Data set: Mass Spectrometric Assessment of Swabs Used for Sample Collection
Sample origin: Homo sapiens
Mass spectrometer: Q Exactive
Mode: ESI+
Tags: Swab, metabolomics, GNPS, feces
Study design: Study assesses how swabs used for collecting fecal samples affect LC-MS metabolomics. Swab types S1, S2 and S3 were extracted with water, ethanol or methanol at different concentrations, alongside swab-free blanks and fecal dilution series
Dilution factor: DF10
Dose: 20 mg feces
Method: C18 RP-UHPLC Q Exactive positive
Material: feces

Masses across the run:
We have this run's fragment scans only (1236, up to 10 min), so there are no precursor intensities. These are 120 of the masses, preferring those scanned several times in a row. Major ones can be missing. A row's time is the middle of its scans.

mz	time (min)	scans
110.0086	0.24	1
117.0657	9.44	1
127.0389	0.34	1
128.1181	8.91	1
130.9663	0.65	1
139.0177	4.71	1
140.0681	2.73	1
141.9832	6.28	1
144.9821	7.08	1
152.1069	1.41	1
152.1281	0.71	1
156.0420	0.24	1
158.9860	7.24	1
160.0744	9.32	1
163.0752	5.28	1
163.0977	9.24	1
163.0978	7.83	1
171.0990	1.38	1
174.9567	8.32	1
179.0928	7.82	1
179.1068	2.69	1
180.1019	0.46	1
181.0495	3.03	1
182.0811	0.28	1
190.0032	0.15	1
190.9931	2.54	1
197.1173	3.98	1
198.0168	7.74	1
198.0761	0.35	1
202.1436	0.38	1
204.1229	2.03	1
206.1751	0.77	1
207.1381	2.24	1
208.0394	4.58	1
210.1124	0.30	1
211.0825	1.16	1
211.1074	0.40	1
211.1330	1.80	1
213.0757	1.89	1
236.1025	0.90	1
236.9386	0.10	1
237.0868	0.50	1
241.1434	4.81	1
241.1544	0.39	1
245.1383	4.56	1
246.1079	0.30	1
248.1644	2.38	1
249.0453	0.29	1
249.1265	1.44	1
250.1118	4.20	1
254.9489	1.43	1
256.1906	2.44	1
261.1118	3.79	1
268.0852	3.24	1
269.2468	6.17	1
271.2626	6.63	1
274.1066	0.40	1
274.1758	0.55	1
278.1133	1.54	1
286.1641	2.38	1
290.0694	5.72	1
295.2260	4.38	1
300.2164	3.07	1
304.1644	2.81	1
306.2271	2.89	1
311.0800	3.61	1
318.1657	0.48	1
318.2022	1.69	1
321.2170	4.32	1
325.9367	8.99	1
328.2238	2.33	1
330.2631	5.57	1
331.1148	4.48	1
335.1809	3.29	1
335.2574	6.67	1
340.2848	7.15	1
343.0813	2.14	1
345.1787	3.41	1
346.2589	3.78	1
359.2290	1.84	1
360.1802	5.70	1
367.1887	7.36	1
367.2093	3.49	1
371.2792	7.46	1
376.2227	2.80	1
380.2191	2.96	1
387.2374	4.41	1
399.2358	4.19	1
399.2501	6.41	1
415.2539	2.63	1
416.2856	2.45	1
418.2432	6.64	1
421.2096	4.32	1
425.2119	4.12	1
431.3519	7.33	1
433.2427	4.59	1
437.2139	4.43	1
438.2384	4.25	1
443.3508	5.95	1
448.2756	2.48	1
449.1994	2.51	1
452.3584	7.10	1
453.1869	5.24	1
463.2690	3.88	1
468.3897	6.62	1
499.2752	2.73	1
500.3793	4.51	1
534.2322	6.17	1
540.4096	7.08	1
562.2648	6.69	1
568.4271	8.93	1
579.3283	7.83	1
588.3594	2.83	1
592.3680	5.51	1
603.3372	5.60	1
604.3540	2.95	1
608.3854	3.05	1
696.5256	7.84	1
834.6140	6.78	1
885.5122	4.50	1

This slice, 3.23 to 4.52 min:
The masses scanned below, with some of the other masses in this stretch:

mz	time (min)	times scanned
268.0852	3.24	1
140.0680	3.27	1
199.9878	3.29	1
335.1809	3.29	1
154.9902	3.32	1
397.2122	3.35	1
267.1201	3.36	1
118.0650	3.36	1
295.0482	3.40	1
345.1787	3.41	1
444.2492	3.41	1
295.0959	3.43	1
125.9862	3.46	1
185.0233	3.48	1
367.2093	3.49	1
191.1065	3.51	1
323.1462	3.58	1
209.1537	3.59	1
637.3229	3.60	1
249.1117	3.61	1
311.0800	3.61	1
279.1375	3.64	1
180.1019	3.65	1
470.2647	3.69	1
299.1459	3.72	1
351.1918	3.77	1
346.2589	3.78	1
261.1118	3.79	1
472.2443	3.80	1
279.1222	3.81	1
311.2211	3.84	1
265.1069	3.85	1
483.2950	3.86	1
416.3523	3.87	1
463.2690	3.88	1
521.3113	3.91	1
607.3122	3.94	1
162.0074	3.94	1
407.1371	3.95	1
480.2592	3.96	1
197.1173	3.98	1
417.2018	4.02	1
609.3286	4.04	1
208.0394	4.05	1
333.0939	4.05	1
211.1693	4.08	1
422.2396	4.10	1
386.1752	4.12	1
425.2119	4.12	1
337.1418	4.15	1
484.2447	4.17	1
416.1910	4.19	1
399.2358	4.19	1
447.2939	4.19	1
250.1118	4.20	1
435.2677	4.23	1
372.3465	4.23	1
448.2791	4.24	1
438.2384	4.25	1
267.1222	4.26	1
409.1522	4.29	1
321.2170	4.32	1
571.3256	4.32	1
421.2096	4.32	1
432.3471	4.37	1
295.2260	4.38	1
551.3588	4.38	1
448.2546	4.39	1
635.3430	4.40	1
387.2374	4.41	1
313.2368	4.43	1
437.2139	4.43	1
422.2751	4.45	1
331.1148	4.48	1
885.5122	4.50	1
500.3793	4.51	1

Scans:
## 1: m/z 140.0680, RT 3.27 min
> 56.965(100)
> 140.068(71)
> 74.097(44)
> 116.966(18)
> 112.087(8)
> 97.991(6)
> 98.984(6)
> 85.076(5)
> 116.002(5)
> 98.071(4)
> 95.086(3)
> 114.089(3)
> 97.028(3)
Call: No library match. Formula: undetermined.

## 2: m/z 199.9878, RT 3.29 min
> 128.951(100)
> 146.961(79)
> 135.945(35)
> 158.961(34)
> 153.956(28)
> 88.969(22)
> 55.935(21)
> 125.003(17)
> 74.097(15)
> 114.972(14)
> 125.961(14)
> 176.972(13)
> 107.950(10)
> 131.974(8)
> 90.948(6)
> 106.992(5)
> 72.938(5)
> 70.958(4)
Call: Likely inorganic or metal-containing ion.

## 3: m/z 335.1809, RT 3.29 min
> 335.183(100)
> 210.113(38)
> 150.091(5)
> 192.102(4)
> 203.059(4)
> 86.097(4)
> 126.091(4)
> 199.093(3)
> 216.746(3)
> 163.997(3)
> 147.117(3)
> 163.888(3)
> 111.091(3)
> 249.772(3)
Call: Best ion formula, uncertain: C17H28NaO5+. A better scan would help confirm this.

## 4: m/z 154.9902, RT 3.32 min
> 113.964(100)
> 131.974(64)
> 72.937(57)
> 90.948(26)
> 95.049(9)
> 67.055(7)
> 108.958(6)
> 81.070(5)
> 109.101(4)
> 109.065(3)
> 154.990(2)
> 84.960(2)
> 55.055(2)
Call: Likely inorganic or metal-containing ion.

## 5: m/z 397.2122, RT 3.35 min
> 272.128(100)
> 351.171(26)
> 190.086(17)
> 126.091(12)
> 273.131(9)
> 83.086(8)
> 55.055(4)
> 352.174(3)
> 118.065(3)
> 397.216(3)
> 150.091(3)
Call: Best ion formula, uncertain: C23H29N2O4+.
Peak formulas, by exact mass:
- 55.055 C4H7+
- 83.086 C6H11+
- 126.091 C7H12NO+
- 190.086 C11H12NO2+
- 272.128 C16H18NO3+ (C7H11NO lost)
- 351.171 C21H23N2O3+ (C2H6O lost)
- 397.216 C23H29N2O4+ precursor

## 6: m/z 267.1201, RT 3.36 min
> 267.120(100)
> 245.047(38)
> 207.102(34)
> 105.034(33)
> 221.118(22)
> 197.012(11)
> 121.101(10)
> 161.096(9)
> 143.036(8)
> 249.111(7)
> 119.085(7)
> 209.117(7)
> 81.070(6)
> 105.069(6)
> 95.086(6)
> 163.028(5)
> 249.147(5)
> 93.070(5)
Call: Best ion formula, uncertain: C12H20NaO5+.
Peak formulas, by exact mass:
- 81.070 C6H9+ (C6H11NaO5 lost)
- 93.070 C7H9+ (C5H11NaO5 lost)
- 95.086 C7H11+ (C5H9NaO5 lost)
- 105.034 C7H5O+
- 105.069 C8H9+
- 119.085 C9H11+
- 121.101 C9H13+ (C3H7NaO5 lost)
- 161.096 C11H13O+
- 207.102 C12H15O3+
- 209.117 C12H17O3+
- 249.111 C12H18NaO4+ (H2O lost)
- 267.120 C12H20NaO5+ precursor

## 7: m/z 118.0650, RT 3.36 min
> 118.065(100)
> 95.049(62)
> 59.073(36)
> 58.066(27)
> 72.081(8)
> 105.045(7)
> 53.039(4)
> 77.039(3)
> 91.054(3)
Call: Composition C8H8N+; not identified further.

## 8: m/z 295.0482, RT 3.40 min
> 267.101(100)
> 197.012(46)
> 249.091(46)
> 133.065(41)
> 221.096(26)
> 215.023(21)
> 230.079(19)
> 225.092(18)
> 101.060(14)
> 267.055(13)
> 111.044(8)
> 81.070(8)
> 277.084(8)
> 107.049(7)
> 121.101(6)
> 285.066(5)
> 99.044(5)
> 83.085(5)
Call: Likely metal adduct ion. A better scan would help confirm this.

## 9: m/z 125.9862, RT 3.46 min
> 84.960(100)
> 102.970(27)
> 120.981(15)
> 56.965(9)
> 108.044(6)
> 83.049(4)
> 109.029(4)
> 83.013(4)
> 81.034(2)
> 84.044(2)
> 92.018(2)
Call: Probably not a sample metabolite as such: calcium adduct ion, CaC3H4NO2+.

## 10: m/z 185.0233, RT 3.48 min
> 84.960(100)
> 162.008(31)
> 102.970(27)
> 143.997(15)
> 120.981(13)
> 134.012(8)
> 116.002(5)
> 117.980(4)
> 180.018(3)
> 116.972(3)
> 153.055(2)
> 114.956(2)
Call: Probably not a sample metabolite as such: calcium adduct ion, CaC5H9N2O3+.

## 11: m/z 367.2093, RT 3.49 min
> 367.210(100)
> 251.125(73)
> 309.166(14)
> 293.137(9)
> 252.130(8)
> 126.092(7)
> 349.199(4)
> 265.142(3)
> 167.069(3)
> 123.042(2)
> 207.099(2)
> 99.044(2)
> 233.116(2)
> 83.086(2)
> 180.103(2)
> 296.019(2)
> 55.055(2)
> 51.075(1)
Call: Likely formula C18H32O6 ([M+Na]+, ion C18H32NaO6+).
Peak formulas, by exact mass:
- 251.125 C12H20NaO4+ (C6H12O2 lost)
- 293.137 C14H22NaO5+ (C4H10O lost)
- 309.166 C15H26NaO5+ (C3H6O lost)
- 349.199 C18H30NaO5+ (H2O lost)
- 367.210 C18H32NaO6+ precursor

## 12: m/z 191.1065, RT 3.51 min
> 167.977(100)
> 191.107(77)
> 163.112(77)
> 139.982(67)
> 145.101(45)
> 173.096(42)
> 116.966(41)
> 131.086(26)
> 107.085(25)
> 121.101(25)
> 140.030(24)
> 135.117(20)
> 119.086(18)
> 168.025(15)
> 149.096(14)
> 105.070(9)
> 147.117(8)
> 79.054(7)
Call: Composition C12H15O2+; not identified further.
Peak formulas, by exact mass:
- 79.054 C6H7+ (C6H8O2 lost)
- 105.070 C8H9+ (C4H6O2 lost)
- 107.085 C8H11+ (C4H4O2 lost)
- 119.086 C9H11+ (C3H4O2 lost)
- 121.101 C9H13+ (C3H2O2 lost)
- 131.086 C10H11+ (C2H4O2 lost)
- 135.117 C10H15+ (C2O2 lost)
- 145.101 C11H13+ (CH2O2 lost)
- 147.117 C11H15+ (CO2 lost)
- 149.096 C10H13O+ (C2H2O lost)
- 163.112 C11H15O+ (CO lost)
- 173.096 C12H13O+ (H2O lost)
- 191.107 C12H15O2+ precursor

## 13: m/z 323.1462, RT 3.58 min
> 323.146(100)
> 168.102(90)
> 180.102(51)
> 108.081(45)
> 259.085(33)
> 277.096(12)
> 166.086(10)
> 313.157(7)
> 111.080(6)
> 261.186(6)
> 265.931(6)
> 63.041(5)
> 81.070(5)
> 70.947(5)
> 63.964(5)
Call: Best ion formula, uncertain: C15H24NaO6+. Another ion of the same compound would help confirm this. Some main peaks are unassigned, so the spectrum may be mixed.

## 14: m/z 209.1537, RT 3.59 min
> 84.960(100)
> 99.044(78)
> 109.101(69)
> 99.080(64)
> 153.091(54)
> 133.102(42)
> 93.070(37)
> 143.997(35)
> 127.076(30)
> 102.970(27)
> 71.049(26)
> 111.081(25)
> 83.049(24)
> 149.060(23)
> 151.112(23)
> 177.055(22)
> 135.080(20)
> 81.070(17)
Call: Likely formula C13H20O2 ([M+H]+, ion C13H21O2+).
Peak formulas, by exact mass:
- 71.049 C4H7O+ (C9H14O lost)
- 81.070 C6H9+ (C7H12O2 lost)
- 83.049 C5H7O+ (C8H14O lost)
- 93.070 C7H9+ (C6H12O2 lost)
- 99.044 C5H7O2+ (C8H14 lost)
- 99.080 C6H11O+ (C7H10O lost)
- 109.101 C8H13+ (C5H8O2 lost)
- 111.081 C7H11O+ (C6H10O lost)
- 127.076 C7H11O2+ (C6H10 lost)
- 133.102 C10H13+ (C3H8O2 lost)
- 135.080 C9H11O+ (C4H10O lost)
- 151.112 C10H15O+ (C3H6O lost)
- 153.091 C9H13O2+ (C4H8 lost)

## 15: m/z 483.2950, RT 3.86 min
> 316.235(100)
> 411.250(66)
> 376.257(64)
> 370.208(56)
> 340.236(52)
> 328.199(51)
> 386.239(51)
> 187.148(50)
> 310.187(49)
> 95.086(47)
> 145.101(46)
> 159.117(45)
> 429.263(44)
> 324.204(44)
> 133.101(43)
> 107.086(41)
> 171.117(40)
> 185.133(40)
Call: Best ion formula, uncertain: C26H43O8+. Another ion of the same compound would help confirm this.
Peak formulas, by exact mass:
- 95.086 C7H11+
- 107.086 C8H11+
- 133.101 C10H13+
- 145.101 C11H13+
- 159.117 C12H15+
- 171.117 C13H15+
- 185.133 C14H17+
- 187.148 C14H19+
- 429.263 C26H37O5+ (3 H2O lost)

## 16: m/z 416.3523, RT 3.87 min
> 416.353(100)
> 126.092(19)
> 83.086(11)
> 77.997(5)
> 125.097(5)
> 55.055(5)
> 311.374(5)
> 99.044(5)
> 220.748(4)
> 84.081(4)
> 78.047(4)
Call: Best ion formula, uncertain: C27H46NO2+.
Structure candidates for C27H45NO2 [M+H]+, most likely first:
- 4-[[3-methyl-3-(4-nonylphenoxy)pentyl]amino]hex-1-en-3-one, C=CC(=O)C(CC)NCCC(C)(CC)Oc1ccc(CCCCCCCCC)cc1, p=0.10
- CCCCCc1ccc(OC(=O)NCC2(C)CCCC(C)(C)C2)c(CCCCC)c1, p=0.04
- none of these, p=0.86
Peak formulas, by exact mass:
- 55.055 C4H7+
- 77.997 C4NO+
- 83.086 C6H11+
- 84.081 C5H10N+
- 99.044 C5H7O2+
- 125.097 C8H13O+
- 126.092 C7H12NO+
- 416.353 C27H46NO2+ precursor

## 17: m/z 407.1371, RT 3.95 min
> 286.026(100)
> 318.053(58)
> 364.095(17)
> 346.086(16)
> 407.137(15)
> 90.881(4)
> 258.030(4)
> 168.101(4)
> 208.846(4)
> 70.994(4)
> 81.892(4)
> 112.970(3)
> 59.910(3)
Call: Likely Amlodipine metabolite M9, CCOC(=O)c1c(COCCN)nc(C)c(C(=O)OC)c1-c1ccccc1Cl (C20H23ClN2O5, [M+H]+).

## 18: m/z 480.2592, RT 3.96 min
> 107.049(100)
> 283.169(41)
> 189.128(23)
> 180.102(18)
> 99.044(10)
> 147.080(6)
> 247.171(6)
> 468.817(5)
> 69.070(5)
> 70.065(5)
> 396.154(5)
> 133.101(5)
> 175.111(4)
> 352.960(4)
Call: [M+NH4]+ of C25H34O8; a weak lead is OCC1OC(OC(CCCCc2ccc(O)cc2)CCc2ccc(O)cc2)C(O)C(O)C1O or something close to it. Class: Diarylheptanoids.
Peak formulas, by exact mass:
- 69.070 C5H9+
- 99.044 C5H7O2+
- 107.049 C7H7O+
- 133.101 C10H13+
- 147.080 C10H11O+
- 175.111 C12H15O+
- 180.102 C10H14NO2+
- 189.128 C13H17O+
- 247.171 C16H23O2+
- 283.169 C19H23O2+ (C6H15NO6 lost)

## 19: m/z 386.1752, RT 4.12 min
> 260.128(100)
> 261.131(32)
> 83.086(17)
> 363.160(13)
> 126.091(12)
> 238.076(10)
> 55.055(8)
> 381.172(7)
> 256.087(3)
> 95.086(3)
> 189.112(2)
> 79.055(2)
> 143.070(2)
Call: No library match. Formula: undetermined. Low-mass fragments fit 83.086 C6H11+, 55.055 C4H7+.

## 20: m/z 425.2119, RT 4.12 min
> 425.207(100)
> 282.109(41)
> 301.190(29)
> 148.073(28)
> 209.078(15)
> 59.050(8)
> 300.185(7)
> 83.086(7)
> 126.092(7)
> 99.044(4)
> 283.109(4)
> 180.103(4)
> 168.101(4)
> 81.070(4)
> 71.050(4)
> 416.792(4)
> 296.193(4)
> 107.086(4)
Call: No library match. Formula: undetermined. Low-mass fragments fit 126.092 C7H12NO+, 107.086 C8H11+, 83.086 C6H11+, 81.070 C6H9+, 71.050 C4H7O+, 59.050 C3H7O+.

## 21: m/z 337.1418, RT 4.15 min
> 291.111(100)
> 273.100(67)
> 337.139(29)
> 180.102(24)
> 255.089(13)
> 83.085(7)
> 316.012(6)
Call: Composition C19H22NaO4+; not identified further. Another ion of the same compound would help confirm this. Some main peaks are unassigned, so the spectrum may be mixed.

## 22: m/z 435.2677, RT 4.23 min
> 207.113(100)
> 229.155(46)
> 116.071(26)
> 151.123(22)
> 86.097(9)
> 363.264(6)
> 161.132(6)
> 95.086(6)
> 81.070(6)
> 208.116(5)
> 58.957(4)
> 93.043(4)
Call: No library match. Tentative formulas, best first: C24H39N2O3S+, score 0.27. Low-mass fragments fit 161.132 C12H17+, 151.123 C9H15N2+, 116.071 C5H10NO2+, 95.086 C7H11+, 86.097 C5H12N+, 81.070 C6H9+.

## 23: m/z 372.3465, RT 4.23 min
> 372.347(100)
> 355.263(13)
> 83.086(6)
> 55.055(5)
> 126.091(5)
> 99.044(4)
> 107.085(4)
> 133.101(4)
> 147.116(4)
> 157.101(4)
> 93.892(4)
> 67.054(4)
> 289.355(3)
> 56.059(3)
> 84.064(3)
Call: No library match. Formula: undetermined. Low-mass fragments fit 157.101 C12H13+, 147.116 C11H15+, 133.101 C10H13+, 107.085 C8H11+, 99.044 C5H7O2+, 83.086 C6H11+, 67.054 C5H7+, 55.055 C4H7+.

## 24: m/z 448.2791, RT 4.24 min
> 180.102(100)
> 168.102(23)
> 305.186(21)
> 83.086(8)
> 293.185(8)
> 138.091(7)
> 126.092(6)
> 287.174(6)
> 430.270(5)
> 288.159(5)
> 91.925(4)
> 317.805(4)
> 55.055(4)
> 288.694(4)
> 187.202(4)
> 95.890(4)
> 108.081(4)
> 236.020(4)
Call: Best ion formula, uncertain: C24H38N3O5+.
Peak formulas, by exact mass:
- 55.055 C4H7+
- 83.086 C6H11+
- 126.092 C7H12NO+
- 138.091 C8H12NO+
- 168.102 C9H14NO2+
- 180.102 C10H14NO2+
- 287.174 C17H23N2O2+ (C7H15NO3 lost)
- 288.159 C17H22NO3+ (C7H16N2O2 lost)
- 293.185 C16H25N2O3+ (C8H13NO2 lost)
- 305.186 C17H25N2O3+ (C7H13NO2 lost)
- 430.270 C24H36N3O4+ (H2O lost)

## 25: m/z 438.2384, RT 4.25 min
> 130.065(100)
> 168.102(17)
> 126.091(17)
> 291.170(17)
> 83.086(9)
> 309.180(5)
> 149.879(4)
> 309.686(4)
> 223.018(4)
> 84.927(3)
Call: Likely formula C25H31N3O4 ([M+H]+, ion C25H32N3O4+).
Peak formulas, by exact mass:
- 83.086 C6H11+
- 126.091 C7H12NO+
- 130.065 C9H8N+
- 168.102 C9H14NO2+
- 291.170 C16H23N2O3+ (C9H9NO lost)
- 309.180 C16H25N2O4+ (C9H7N lost)

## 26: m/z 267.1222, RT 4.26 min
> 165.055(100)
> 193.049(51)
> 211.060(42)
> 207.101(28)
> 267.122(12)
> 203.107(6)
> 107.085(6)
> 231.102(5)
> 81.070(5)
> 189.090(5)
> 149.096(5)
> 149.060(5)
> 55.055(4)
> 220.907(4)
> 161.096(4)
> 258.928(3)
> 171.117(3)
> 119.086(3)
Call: Likely formula C14H18O5 ([M+H]+, ion C14H19O5+).
Peak formulas, by exact mass:
- 55.055 C4H7+
- 81.070 C6H9+ (C8H10O5 lost)
- 107.085 C8H11+ (C6H8O5 lost)
- 149.060 C9H9O2+ (C5H10O3 lost)
- 149.096 C10H13O+ (C4H6O4 lost)
- 165.055 C9H9O3+ (C5H10O2 lost)
- 189.090 C12H13O2+ (C2H6O3 lost)
- 193.049 C10H9O4+ (C4H10O lost)
- 203.107 C13H15O2+ (CH2O2 + H2O lost)
- 207.101 C12H15O3+ (C2H4O2 lost)
- 211.060 C10H11O5+ (C4H8 lost)
- 231.102 C14H15O3+ (2 H2O lost)
- 267.122 C14H19O5+ precursor

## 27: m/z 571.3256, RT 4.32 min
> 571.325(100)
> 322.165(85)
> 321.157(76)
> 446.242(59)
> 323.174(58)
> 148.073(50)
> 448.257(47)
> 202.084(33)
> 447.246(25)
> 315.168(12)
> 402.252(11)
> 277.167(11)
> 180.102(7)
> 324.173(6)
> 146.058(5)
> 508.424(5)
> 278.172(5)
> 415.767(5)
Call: Best ion formula, uncertain: C32H44N4NaO4+.
Peak formulas, by exact mass:
- 146.058 C7H9NNaO+
- 148.073 C7H11NNaO+
- 180.102 C10H14NO2+
- 202.084 C10H13NNaO2+
- 315.168 C16H24N2NaO3+
- 571.325 C32H44N4NaO4+ precursor

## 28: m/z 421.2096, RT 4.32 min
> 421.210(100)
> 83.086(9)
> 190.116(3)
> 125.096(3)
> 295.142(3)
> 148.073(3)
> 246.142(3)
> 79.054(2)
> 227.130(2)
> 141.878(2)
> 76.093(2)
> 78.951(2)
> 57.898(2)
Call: Best ion formula, uncertain: C23H30N2NaO4+.
Peak formulas, by exact mass:
- 79.054 C6H7+
- 83.086 C6H11+
- 125.096 C8H13O+
- 148.073 C7H11NNaO+
- 227.130 C15H17NO+•
- 295.142 C16H20N2NaO2+ (C7H10O2 lost)
- 421.210 C23H30N2NaO4+ precursor

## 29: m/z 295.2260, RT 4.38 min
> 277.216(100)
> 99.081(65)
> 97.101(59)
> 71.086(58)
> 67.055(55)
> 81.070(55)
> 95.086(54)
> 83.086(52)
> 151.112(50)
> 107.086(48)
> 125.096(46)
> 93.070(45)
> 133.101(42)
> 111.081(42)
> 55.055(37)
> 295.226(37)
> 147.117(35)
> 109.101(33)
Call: Likely formula C18H30O3 ([M+H]+, ion C18H31O3+). Class: Fatty Acyls.
Peak formulas, by exact mass:
- 55.055 C4H7+
- 67.055 C5H7+
- 71.086 C5H11+
- 81.070 C6H9+
- 83.086 C6H11+
- 93.070 C7H9+
- 95.086 C7H11+
- 97.101 C7H13+ (C11H18O3 lost)
- 99.081 C6H11O+ (C12H20O2 lost)
- 107.086 C8H11+ (C10H20O3 lost)
- 109.101 C8H13+ (C10H18O3 lost)
- 111.081 C7H11O+ (C11H20O2 lost)
- 125.096 C8H13O+ (C10H18O2 lost)
- 133.101 C10H13+ (C8H18O3 lost)
- 147.117 C11H15+ (C7H16O3 lost)
- 151.112 C10H15O+ (C8H16O2 lost)
- 277.216 C18H29O2+ (H2O lost)
- 295.226 C18H31O3+ precursor

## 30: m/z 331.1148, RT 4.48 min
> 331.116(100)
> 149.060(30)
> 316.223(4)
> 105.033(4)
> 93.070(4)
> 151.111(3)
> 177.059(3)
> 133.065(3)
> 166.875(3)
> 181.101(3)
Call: Best ion formula, uncertain: C16H20NaO6+.
Peak formulas, by exact mass:
- 93.070 C7H9+
- 105.033 C7H5O+
- 133.065 C9H9O+ (C7H11NaO5 lost)
- 149.060 C9H9O2+ (C7H11NaO4 lost)
- 151.111 C10H15O+ (C6H5NaO5 lost)
- 181.101 C14H13+
- 331.116 C16H20NaO6+ precursor

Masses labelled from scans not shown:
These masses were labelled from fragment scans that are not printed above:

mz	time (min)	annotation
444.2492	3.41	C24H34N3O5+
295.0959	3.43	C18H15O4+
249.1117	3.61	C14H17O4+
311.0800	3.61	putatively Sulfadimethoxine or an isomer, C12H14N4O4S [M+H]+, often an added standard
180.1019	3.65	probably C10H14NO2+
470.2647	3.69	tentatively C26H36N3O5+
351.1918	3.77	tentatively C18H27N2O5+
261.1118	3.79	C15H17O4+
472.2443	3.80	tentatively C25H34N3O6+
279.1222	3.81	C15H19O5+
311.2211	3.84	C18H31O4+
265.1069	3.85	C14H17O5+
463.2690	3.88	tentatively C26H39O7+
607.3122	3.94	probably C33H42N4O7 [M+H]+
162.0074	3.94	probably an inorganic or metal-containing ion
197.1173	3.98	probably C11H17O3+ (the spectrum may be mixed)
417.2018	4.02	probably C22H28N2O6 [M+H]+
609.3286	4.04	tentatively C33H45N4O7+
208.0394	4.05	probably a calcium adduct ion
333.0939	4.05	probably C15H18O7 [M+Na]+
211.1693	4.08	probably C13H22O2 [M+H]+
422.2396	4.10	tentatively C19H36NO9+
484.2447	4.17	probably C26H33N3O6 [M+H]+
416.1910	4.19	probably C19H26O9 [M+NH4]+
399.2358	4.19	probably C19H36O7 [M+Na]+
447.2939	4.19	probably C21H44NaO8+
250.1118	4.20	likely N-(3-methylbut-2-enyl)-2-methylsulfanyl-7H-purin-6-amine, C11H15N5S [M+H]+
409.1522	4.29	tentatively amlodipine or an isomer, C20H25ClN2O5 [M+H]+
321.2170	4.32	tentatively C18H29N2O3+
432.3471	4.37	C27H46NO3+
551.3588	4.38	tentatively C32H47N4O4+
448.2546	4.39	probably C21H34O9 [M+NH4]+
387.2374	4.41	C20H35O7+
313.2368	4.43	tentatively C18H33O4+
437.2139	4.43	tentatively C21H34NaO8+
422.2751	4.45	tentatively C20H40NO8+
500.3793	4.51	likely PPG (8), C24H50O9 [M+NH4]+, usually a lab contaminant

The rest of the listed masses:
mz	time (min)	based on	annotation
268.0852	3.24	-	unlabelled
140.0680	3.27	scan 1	unlabelled
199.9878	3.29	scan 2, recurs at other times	probably an inorganic or metal-containing ion (perhaps background, or a peak's tail)
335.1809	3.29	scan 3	tentatively C17H28NaO5+
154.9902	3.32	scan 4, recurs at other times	probably an inorganic or metal-containing ion (perhaps background, or a peak's tail)
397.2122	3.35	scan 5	tentatively C23H29N2O4+
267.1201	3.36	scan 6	tentatively C12H20NaO5+
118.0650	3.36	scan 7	probably C8H8N+
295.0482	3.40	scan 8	probably a metal adduct ion
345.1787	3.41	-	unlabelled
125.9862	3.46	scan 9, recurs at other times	probably a calcium adduct ion (perhaps background, or a peak's tail)
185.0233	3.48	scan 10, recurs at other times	probably a calcium adduct ion (perhaps background, or a peak's tail)
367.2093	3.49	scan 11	probably C18H32O6 [M+Na]+
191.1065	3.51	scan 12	C12H15O2+
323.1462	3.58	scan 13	tentatively C15H24NaO6+ (the spectrum may be mixed)
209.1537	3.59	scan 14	probably C13H20O2 [M+H]+
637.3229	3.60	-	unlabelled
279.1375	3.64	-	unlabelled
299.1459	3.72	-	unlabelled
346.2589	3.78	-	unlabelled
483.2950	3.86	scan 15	tentatively C26H43O8+
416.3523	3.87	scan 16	tentatively C27H46NO2+
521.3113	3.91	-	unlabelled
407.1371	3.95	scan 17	likely Amlodipine metabolite M9, C20H23ClN2O5 [M+H]+
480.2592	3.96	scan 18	tentatively OCC1OC(OC(CCCCc2ccc(O)cc2)CCc2ccc(O)cc2)C(O)C(O)C1O or an isomer, C25H34O8 [M+NH4]+
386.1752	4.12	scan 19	unlabelled
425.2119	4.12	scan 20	unlabelled
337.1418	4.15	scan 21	probably C19H22NaO4+ (the spectrum may be mixed)
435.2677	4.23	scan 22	unlabelled
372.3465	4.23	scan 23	unlabelled
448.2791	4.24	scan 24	tentatively C24H38N3O5+
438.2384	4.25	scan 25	probably C25H31N3O4 [M+H]+
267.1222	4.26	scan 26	probably C14H18O5 [M+H]+
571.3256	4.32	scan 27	tentatively C32H44N4NaO4+
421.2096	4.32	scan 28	tentatively C23H30N2NaO4+
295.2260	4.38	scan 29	probably C18H30O3 [M+H]+
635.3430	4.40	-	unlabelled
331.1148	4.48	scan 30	tentatively C16H20NaO6+
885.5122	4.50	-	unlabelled